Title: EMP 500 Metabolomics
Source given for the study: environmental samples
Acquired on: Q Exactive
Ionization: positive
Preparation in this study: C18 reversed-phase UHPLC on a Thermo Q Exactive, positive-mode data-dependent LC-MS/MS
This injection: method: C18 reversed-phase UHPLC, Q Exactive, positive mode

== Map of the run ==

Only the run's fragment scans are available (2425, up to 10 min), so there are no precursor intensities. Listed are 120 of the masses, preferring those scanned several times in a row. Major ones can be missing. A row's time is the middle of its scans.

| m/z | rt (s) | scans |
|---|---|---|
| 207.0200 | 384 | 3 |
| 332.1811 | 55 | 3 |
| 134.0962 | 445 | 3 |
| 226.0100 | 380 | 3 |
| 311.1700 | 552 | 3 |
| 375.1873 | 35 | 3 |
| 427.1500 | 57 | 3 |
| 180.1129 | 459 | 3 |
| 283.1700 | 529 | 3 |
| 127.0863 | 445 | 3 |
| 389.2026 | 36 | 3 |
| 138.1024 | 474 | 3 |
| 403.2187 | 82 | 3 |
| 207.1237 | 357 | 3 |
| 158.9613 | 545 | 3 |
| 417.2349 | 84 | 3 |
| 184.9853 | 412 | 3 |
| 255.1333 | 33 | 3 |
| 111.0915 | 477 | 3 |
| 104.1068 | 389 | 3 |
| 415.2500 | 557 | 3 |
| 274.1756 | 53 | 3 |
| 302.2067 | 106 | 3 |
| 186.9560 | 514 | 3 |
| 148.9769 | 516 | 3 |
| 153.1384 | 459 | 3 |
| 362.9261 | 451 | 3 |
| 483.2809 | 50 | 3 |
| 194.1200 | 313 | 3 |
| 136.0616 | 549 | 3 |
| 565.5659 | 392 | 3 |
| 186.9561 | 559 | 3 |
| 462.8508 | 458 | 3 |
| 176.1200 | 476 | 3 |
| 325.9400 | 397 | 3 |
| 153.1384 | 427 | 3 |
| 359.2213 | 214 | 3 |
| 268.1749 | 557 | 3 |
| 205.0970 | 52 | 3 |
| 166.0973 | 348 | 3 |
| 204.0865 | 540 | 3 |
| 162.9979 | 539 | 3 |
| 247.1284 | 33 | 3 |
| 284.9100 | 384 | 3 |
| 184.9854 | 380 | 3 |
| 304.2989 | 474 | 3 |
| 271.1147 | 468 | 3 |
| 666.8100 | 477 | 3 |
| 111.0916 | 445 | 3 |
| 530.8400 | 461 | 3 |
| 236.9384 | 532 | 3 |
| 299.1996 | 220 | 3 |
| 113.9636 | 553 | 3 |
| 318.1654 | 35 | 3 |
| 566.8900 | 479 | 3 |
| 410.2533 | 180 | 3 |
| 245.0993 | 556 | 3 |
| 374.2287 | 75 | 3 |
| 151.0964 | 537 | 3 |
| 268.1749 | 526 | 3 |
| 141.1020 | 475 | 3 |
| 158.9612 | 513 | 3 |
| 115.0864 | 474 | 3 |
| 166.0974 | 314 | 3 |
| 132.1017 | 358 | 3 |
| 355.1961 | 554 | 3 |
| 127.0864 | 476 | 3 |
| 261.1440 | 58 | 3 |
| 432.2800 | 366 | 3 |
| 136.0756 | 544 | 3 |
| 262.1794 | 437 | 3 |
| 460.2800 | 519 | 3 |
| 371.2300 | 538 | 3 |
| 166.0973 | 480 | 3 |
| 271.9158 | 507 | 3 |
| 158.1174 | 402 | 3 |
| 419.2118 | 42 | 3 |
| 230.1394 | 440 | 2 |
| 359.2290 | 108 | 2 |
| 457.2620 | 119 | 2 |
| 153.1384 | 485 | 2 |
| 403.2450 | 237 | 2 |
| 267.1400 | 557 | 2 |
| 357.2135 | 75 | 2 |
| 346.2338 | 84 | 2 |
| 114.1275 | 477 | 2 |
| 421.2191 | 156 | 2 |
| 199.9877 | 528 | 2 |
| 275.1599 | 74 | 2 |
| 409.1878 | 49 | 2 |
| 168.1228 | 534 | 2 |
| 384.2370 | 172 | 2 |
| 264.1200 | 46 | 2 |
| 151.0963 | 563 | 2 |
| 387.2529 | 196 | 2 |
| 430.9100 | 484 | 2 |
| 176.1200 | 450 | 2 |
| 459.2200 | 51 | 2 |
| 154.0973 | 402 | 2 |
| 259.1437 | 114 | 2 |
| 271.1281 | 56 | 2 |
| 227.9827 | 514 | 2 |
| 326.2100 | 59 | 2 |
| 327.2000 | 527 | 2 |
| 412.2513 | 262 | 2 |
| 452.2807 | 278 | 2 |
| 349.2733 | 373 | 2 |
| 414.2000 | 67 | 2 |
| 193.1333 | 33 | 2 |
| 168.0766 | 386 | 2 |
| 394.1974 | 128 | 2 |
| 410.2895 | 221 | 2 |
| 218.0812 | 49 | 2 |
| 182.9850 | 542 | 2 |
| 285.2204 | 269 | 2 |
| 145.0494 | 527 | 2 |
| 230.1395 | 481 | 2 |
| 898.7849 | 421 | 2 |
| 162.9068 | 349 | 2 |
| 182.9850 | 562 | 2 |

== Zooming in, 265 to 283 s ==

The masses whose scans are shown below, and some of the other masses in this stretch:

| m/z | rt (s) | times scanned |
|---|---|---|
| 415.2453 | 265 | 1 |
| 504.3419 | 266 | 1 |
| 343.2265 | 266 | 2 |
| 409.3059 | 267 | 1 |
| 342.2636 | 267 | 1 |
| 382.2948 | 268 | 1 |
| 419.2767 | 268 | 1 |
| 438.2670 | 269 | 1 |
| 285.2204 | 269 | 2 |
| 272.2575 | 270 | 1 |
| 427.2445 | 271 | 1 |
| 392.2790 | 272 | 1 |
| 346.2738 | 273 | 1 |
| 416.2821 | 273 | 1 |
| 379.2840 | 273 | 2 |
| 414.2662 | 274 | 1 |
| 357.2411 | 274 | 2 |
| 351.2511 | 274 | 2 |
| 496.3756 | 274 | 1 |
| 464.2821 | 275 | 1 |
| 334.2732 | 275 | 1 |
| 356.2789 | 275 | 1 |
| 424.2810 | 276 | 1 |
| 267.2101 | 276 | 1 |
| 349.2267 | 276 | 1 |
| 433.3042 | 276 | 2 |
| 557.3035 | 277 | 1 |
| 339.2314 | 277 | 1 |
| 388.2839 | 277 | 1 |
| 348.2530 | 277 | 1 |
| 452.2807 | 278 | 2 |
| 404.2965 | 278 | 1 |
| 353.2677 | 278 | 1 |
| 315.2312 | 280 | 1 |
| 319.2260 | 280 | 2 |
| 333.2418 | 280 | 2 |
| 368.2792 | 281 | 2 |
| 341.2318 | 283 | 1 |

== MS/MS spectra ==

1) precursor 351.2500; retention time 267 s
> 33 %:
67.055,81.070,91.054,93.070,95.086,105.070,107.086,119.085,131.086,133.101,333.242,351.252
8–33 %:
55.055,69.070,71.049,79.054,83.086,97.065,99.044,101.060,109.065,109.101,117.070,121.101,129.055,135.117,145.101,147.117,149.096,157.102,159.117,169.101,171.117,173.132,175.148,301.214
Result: By mass alone: 149.096 C10H13O+, 147.117 C11H15+, 145.101 C11H13+, 135.117 C10H15+, 133.101 C10H13+, 131.086 C10H11+, 129.055 C6H9O3+, 121.101 C9H13+, 119.085 C9H11+, 117.070 C9H9+, 109.101 C8H13+, 109.065 C7H9O+, 107.086 C8H11+, 105.070 C8H9+, 101.060 C5H9O2+, 99.044 C5H7O2+, 97.065 C6H9O+, 95.086 C7H11+, 93.070 C7H9+, 91.054 C7H7+, 83.086 C6H11+, 81.070 C6H9+, 79.054 C6H7+, 71.049 C4H7O+, 69.070 C5H9+, 67.055 C5H7+, 55.055 C4H7+. Possible markers: 91.054 (benzyl or tropylium). Tentative formulas, best first: C19H36NaO4+, score 0.31. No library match.

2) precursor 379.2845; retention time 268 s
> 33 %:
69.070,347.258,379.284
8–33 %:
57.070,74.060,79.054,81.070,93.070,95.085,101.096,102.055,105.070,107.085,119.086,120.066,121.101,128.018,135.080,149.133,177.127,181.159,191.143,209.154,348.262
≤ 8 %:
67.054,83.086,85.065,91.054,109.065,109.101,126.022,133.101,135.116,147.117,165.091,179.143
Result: Likely formula C23H38O4 ([M+H]+, ion C23H39O4+). Confidence 0.81.
Peak assignments:
57.070 = C4H9+
67.054 = C5H7+
69.070 = C5H9+
79.054 = C6H7+
81.070 = C6H9+
83.086 = C6H11+
85.065 = C5H9O+
91.054 = C7H7+
93.070 = C7H9+
95.085 = C7H11+
101.096 = C6H13O+
105.070 = C8H9+
107.085 = C8H11+
109.065 = C7H9O+
109.101 = C8H13+
119.086 = C9H11+
121.101 = C9H13+
133.101 = C10H13+
135.080 = C9H11O+
135.116 = C10H15+
147.117 = C11H15+
149.133 = C11H17+
165.091 = C10H13O2+
177.127 = C12H17O+
179.143 = C12H19O+
181.159 = C12H21O+
191.143 = C13H19O+
209.154 = C13H21O2+
347.258 = C22H35O3+ (CH4O lost)
379.284 = precursor

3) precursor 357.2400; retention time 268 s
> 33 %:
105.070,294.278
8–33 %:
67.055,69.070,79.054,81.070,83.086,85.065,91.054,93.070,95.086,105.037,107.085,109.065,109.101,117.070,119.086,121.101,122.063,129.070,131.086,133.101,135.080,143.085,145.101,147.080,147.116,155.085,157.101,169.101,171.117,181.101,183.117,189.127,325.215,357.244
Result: Composition C23H33O3+; not identified further. Confidence 1.00.
Peak assignments:
67.055 = C5H7+
69.070 = C5H9+
79.054 = C6H7+
81.070 = C6H9+
83.086 = C6H11+
85.065 = C5H9O+
91.054 = C7H7+
93.070 = C7H9+
95.086 = C7H11+
105.070 = C8H9+
107.085 = C8H11+
109.065 = C7H9O+
109.101 = C8H13+
117.070 = C9H9+
119.086 = C9H11+
121.101 = C9H13+
129.070 = C10H9+
131.086 = C10H11+
133.101 = C10H13+
135.080 = C9H11O+
143.085 = C11H11+
145.101 = C11H13+
147.080 = C10H11O+
147.116 = C11H15+
155.085 = C12H11+
157.101 = C12H13+
169.101 = C13H13+
171.117 = C13H15+
181.101 = C14H13+
183.117 = C14H15+
189.127 = C13H17O+
325.215 = C22H29O2+ (CH4O lost)
357.244 = precursor

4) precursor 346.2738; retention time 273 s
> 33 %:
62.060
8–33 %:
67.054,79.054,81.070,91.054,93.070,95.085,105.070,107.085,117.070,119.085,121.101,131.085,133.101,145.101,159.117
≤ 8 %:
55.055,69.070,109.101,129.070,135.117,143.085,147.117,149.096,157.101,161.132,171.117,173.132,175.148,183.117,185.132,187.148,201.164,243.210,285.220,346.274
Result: Lipid: NAE 20:5 (C22H35NO2, [M+H]+).
Peak assignments:
62.060 = C2H8NO+
67.054 = C5H7+
69.070 = C5H9+
79.054 = C6H7+
81.070 = C6H9+
91.054 = C7H7+
93.070 = C7H9+
95.085 = C7H11+
105.070 = C8H9+
107.085 = C8H11+
109.101 = C8H13+
117.070 = C9H9+
119.085 = C9H11+
121.101 = C9H13+
129.070 = C10H9+
131.085 = C10H11+
133.101 = C10H13+
135.117 = C10H15+
145.101 = C11H13+
147.117 = C11H15+
159.117 = C12H15+
161.132 = C12H17+
171.117 = C13H15+
173.132 = C13H17+
175.148 = C13H19+
187.148 = C14H19+
201.164 = C15H21+
346.274 = precursor

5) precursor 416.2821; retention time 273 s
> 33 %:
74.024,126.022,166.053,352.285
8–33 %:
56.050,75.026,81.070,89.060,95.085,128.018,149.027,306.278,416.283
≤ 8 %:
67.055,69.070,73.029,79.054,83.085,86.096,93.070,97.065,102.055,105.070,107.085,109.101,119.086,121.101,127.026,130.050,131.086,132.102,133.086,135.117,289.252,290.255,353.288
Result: Likely formula C22H41NO4S ([M+H]+, ion C22H42NO4S+). Confidence 0.91. Likely class: Carboxylic acids and derivatives.
Peak assignments:
56.050 = C3H6N+
67.055 = C5H7+
73.029 = C3H5O2+
74.024 = C2H4NO2+
75.026 = C3H7S+
81.070 = C6H9+
86.096 = C5H12N+
93.070 = C7H9+
95.085 = C7H11+
102.055 = C4H8NO2+
105.070 = C8H9+
107.085 = C8H11+
109.101 = C8H13+
119.086 = C9H11+
121.101 = C9H13+
126.022 = C2H8NO3S+
130.050 = C5H8NO3+
135.117 = C10H15+
149.027 = C5H9O3S+
166.053 = C5H12NO3S+
289.252 = C20H33O+
306.278 = C20H36NO+
352.285 = C21H38NO3+ (CH4OS lost)
416.283 = precursor

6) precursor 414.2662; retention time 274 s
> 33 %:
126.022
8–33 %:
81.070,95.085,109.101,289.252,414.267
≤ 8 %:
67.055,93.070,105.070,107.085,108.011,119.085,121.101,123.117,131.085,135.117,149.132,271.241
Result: A weak lead: FA 20:3 amide of taurine, C22H39NO4S, [M+H]+. Confidence 0.64.
Peak assignments:
67.055 = C5H7+
81.070 = C6H9+
93.070 = C7H9+
95.085 = C7H11+
107.085 = C8H11+
109.101 = C8H13+
119.085 = C9H11+
121.101 = C9H13+
123.117 = C9H15+
126.022 = C2H8NO3S+
135.117 = C10H15+
271.241 = C20H31+
289.252 = C20H33O+
414.267 = precursor

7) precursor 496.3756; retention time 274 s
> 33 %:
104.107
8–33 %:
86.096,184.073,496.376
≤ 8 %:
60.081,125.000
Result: Likely the lipid LPC O-17:0 (C25H54NO6P, [M+H]+). Confidence 0.80.
Peak assignments:
86.096 = C5H12N+
104.107 = C5H14NO+
125.000 = C2H6O4P+
184.073 = C5H15NO4P+
496.376 = precursor

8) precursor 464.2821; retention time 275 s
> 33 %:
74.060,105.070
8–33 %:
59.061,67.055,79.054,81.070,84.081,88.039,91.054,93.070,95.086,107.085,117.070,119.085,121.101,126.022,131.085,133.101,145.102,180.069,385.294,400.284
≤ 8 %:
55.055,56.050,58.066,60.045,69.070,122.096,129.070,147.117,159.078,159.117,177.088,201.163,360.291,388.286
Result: Likely formula C26H41NO4S ([M+H]+, ion C26H42NO4S+). Confidence 0.82.
Peak assignments:
55.055 = C4H7+
56.050 = C3H6N+
60.045 = C2H6NO+
67.055 = C5H7+
69.070 = C5H9+
74.060 = C3H8NO+
79.054 = C6H7+
81.070 = C6H9+
84.081 = C5H10N+
88.039 = C3H6NO2+
91.054 = C7H7+
93.070 = C7H9+
95.086 = C7H11+
105.070 = C8H9+
107.085 = C8H11+
117.070 = C9H9+
119.085 = C9H11+
121.101 = C9H13+
122.096 = C8H12N+
126.022 = C2H8NO3S+
129.070 = C10H9+
131.085 = C10H11+
133.101 = C10H13+
145.102 = C11H13+
147.117 = C11H15+
159.117 = C12H15+
180.069 = C6H14NO3S+
201.163 = C15H21+
360.291 = C23H38NO2+
400.284 = C25H38NO3+ (CH4OS lost)

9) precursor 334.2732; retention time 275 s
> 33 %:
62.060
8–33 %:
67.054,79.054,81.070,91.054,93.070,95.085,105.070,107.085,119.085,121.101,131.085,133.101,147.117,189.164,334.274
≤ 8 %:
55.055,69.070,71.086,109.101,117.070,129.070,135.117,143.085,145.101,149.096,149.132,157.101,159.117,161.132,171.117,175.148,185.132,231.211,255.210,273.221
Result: Fragments are those of a N-acylethanolamine. Mass fits NAE 19:4, C21H35NO2, as [M+H]+.
Peak assignments:
62.060 = C2H8NO+
67.054 = C5H7+
69.070 = C5H9+
71.086 = C5H11+
79.054 = C6H7+
81.070 = C6H9+
91.054 = C7H7+
93.070 = C7H9+
95.085 = C7H11+
105.070 = C8H9+
107.085 = C8H11+
109.101 = C8H13+
117.070 = C9H9+
119.085 = C9H11+
121.101 = C9H13+
129.070 = C10H9+
131.085 = C10H11+
133.101 = C10H13+
135.117 = C10H15+
143.085 = C11H11+
145.101 = C11H13+
147.117 = C11H15+
149.096 = C10H13O+
157.101 = C12H13+
161.132 = C12H17+
171.117 = C13H15+
175.148 = C13H19+
189.164 = C14H21+
231.211 = C17H27+
255.210 = C19H27+
273.221 = C19H29O+ (C2H7NO lost)
334.274 = precursor

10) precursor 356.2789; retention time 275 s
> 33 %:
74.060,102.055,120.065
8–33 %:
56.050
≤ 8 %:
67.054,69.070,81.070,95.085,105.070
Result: C20H37NO4, seen as [M+H]+: FA 16:1 amide of threonine. Alternative with the same formula: FA 16:1 amide of homoserine.
Peak assignments:
56.050 = C3H6N+
67.054 = C5H7+
69.070 = C5H9+
74.060 = C3H8NO+
81.070 = C6H9+
95.085 = C7H11+
102.055 = C4H8NO2+
120.065 = C4H10NO3+

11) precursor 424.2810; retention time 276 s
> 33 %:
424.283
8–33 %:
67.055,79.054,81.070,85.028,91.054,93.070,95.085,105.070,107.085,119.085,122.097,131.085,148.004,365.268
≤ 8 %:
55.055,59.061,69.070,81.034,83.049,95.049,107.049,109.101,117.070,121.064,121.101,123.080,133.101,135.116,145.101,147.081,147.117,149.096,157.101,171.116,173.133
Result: Tentative composition C25H39NNaO3+. Another ion of the same compound would help confirm this. Confidence 0.79.
Peak assignments:
55.055 = C4H7+
67.055 = C5H7+
69.070 = C5H9+
79.054 = C6H7+
81.034 = C5H5O+
81.070 = C6H9+
83.049 = C5H7O+
85.028 = C4H5O2+
91.054 = C7H7+
93.070 = C7H9+
95.049 = C6H7O+
95.085 = C7H11+
105.070 = C8H9+
107.049 = C7H7O+
107.085 = C8H11+
109.101 = C8H13+
117.070 = C9H9+
119.085 = C9H11+
121.064 = C8H9O+
121.101 = C9H13+
122.097 = C8H12N+
123.080 = C8H11O+
131.085 = C10H11+
133.101 = C10H13+
135.116 = C10H15+
145.101 = C11H13+
147.081 = C10H11O+
147.117 = C11H15+
149.096 = C10H13O+
157.101 = C12H13+
171.116 = C13H15+
173.133 = C13H17+
365.268 = C23H36NNaO+•
424.283 = precursor

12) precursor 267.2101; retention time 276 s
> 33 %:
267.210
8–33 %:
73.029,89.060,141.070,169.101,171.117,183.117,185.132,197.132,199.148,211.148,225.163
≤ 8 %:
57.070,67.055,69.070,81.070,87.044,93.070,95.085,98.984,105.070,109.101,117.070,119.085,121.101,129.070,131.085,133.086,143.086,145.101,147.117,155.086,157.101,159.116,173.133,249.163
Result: Composition C20H27+; not identified further. This scan alone may not settle the call. Confidence 0.98.
Peak assignments:
57.070 = C4H9+
67.055 = C5H7+
69.070 = C5H9+
81.070 = C6H9+
93.070 = C7H9+
95.085 = C7H11+
105.070 = C8H9+
109.101 = C8H13+
117.070 = C9H9+
119.085 = C9H11+
121.101 = C9H13+
129.070 = C10H9+
131.085 = C10H11+
141.070 = C11H9+
143.086 = C11H11+
145.101 = C11H13+
147.117 = C11H15+
155.086 = C12H11+
157.101 = C12H13+
159.116 = C12H15+
169.101 = C13H13+ (C7H14 lost)
171.117 = C13H15+ (C7H12 lost)
173.133 = C13H17+ (C7H10 lost)
183.117 = C14H15+ (C6H12 lost)
185.132 = C14H17+ (C6H10 lost)
197.132 = C15H17+ (C5H10 lost)
199.148 = C15H19+ (C5H8 lost)
211.148 = C16H19+ (C4H8 lost)
225.163 = C17H21+ (C3H6 lost)
267.210 = precursor

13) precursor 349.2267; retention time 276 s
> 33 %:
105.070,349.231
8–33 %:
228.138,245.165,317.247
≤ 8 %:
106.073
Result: By mass alone: 105.070 C8H9+. Tentative formulas, best first: C23H29N2O+, score 0.48. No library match.

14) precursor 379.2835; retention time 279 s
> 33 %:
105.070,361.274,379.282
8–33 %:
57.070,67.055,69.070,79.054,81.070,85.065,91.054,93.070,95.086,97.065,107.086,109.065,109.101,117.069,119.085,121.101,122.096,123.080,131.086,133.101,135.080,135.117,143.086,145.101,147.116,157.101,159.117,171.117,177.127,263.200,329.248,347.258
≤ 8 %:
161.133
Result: Composition C23H39O4+; not identified further. Confidence 0.93.
Peak assignments:
57.070 = C4H9+
67.055 = C5H7+
69.070 = C5H9+
79.054 = C6H7+
81.070 = C6H9+
85.065 = C5H9O+
91.054 = C7H7+
93.070 = C7H9+
95.086 = C7H11+
97.065 = C6H9O+
105.070 = C8H9+
107.086 = C8H11+
109.065 = C7H9O+
109.101 = C8H13+
117.069 = C9H9+
119.085 = C9H11+
121.101 = C9H13+
123.080 = C8H11O+
131.086 = C10H11+
133.101 = C10H13+
135.080 = C9H11O+
135.117 = C10H15+
143.086 = C11H11+
145.101 = C11H13+
147.116 = C11H15+
157.101 = C12H13+
159.117 = C12H15+
161.133 = C12H17+
171.117 = C13H15+
177.127 = C12H17O+
263.200 = C17H27O2+
329.248 = C22H33O2+
347.258 = C22H35O3+ (CH4O lost)
361.274 = C23H37O3+ (H2O lost)
379.282 = precursor

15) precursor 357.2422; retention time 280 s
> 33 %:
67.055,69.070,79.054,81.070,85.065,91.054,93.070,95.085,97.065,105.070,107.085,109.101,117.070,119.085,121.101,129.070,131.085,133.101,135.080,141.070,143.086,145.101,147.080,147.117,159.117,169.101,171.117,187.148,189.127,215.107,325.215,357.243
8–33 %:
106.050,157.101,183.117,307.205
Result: Composition C23H33O3+; not identified further. Confidence 1.00.
Peak assignments:
67.055 = C5H7+
69.070 = C5H9+
79.054 = C6H7+
81.070 = C6H9+
85.065 = C5H9O+
91.054 = C7H7+
93.070 = C7H9+
95.085 = C7H11+
97.065 = C6H9O+
105.070 = C8H9+
107.085 = C8H11+
109.101 = C8H13+
117.070 = C9H9+
119.085 = C9H11+
121.101 = C9H13+
129.070 = C10H9+
131.085 = C10H11+
133.101 = C10H13+
135.080 = C9H11O+
141.070 = C11H9+
143.086 = C11H11+
145.101 = C11H13+
147.080 = C10H11O+
147.117 = C11H15+
157.101 = C12H13+
159.117 = C12H15+
169.101 = C13H13+
171.117 = C13H15+
183.117 = C14H15+
187.148 = C14H19+
189.127 = C13H17O+
215.107 = C14H15O2+
307.205 = C22H27O+
325.215 = C22H29O2+ (CH4O lost)
357.243 = precursor

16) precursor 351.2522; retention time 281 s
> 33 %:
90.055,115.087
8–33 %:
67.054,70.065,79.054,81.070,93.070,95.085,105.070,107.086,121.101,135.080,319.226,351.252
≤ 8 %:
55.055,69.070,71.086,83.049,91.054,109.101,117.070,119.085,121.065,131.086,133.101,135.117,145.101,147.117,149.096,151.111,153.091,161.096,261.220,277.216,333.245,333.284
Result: Neutral losses: CH4O to 319.226. By mass alone: 153.091 C9H13O2+, 151.111 C10H15O+, 135.117 C10H15+, 135.080 C9H11O+, 133.101 C10H13+, 131.086 C10H11+, 121.101 C9H13+, 119.085 C9H11+, 117.070 C9H9+, 115.087 C5H11N2O+, 109.101 C8H13+, 107.086 C8H11+, 105.070 C8H9+, 95.085 C7H11+, 93.070 C7H9+, 91.054 C7H7+, 90.055 C3H8NO2+, 81.070 C6H9+, 79.054 C6H7+, 70.065 C4H8N+, 69.070 C5H9+, 67.054 C5H7+. Possible markers: 70.065 (proline immonium). Formula: undetermined. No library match.

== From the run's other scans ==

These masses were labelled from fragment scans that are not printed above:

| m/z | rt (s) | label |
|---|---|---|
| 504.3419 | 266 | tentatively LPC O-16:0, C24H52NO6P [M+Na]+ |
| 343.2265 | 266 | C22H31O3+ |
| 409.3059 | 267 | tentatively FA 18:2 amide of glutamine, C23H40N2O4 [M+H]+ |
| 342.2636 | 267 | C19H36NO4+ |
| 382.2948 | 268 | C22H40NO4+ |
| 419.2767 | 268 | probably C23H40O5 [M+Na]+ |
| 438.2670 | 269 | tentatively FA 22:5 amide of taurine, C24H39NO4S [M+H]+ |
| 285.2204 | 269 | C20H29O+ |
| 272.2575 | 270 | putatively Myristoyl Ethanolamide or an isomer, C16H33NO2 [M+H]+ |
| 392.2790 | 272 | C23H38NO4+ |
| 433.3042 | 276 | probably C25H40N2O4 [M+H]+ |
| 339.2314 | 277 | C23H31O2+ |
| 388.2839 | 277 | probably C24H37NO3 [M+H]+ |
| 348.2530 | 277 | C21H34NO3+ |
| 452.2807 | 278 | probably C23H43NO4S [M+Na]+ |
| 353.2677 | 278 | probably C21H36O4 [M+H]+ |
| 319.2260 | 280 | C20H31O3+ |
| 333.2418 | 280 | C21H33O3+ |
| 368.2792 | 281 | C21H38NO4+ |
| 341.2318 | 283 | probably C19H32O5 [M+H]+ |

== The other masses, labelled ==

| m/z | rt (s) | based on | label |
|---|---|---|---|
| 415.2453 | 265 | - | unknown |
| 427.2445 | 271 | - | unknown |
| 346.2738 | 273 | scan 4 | NAE 20:5, C22H35NO2 [M+H]+ |
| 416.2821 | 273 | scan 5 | probably C22H41NO4S [M+H]+ |
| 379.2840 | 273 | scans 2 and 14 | probably C23H38O4 [M+H]+ |
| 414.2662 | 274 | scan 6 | tentatively FA 20:3 amide of taurine, C22H39NO4S [M+H]+ |
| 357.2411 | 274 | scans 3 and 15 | C23H33O3+ |
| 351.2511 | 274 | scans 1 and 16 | unknown |
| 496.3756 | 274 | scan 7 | likely LPC O-17:0, C25H54NO6P [M+H]+ |
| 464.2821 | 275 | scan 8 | probably C26H41NO4S [M+H]+ |
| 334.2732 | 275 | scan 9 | NAE 19:4, C21H35NO2 [M+H]+ |
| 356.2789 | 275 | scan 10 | putatively FA 16:1 amide of threonine or an isomer, C20H37NO4 [M+H]+ |
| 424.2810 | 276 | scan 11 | tentatively C25H39NNaO3+ |
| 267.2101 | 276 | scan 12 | probably C20H27+ |
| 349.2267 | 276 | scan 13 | unknown |
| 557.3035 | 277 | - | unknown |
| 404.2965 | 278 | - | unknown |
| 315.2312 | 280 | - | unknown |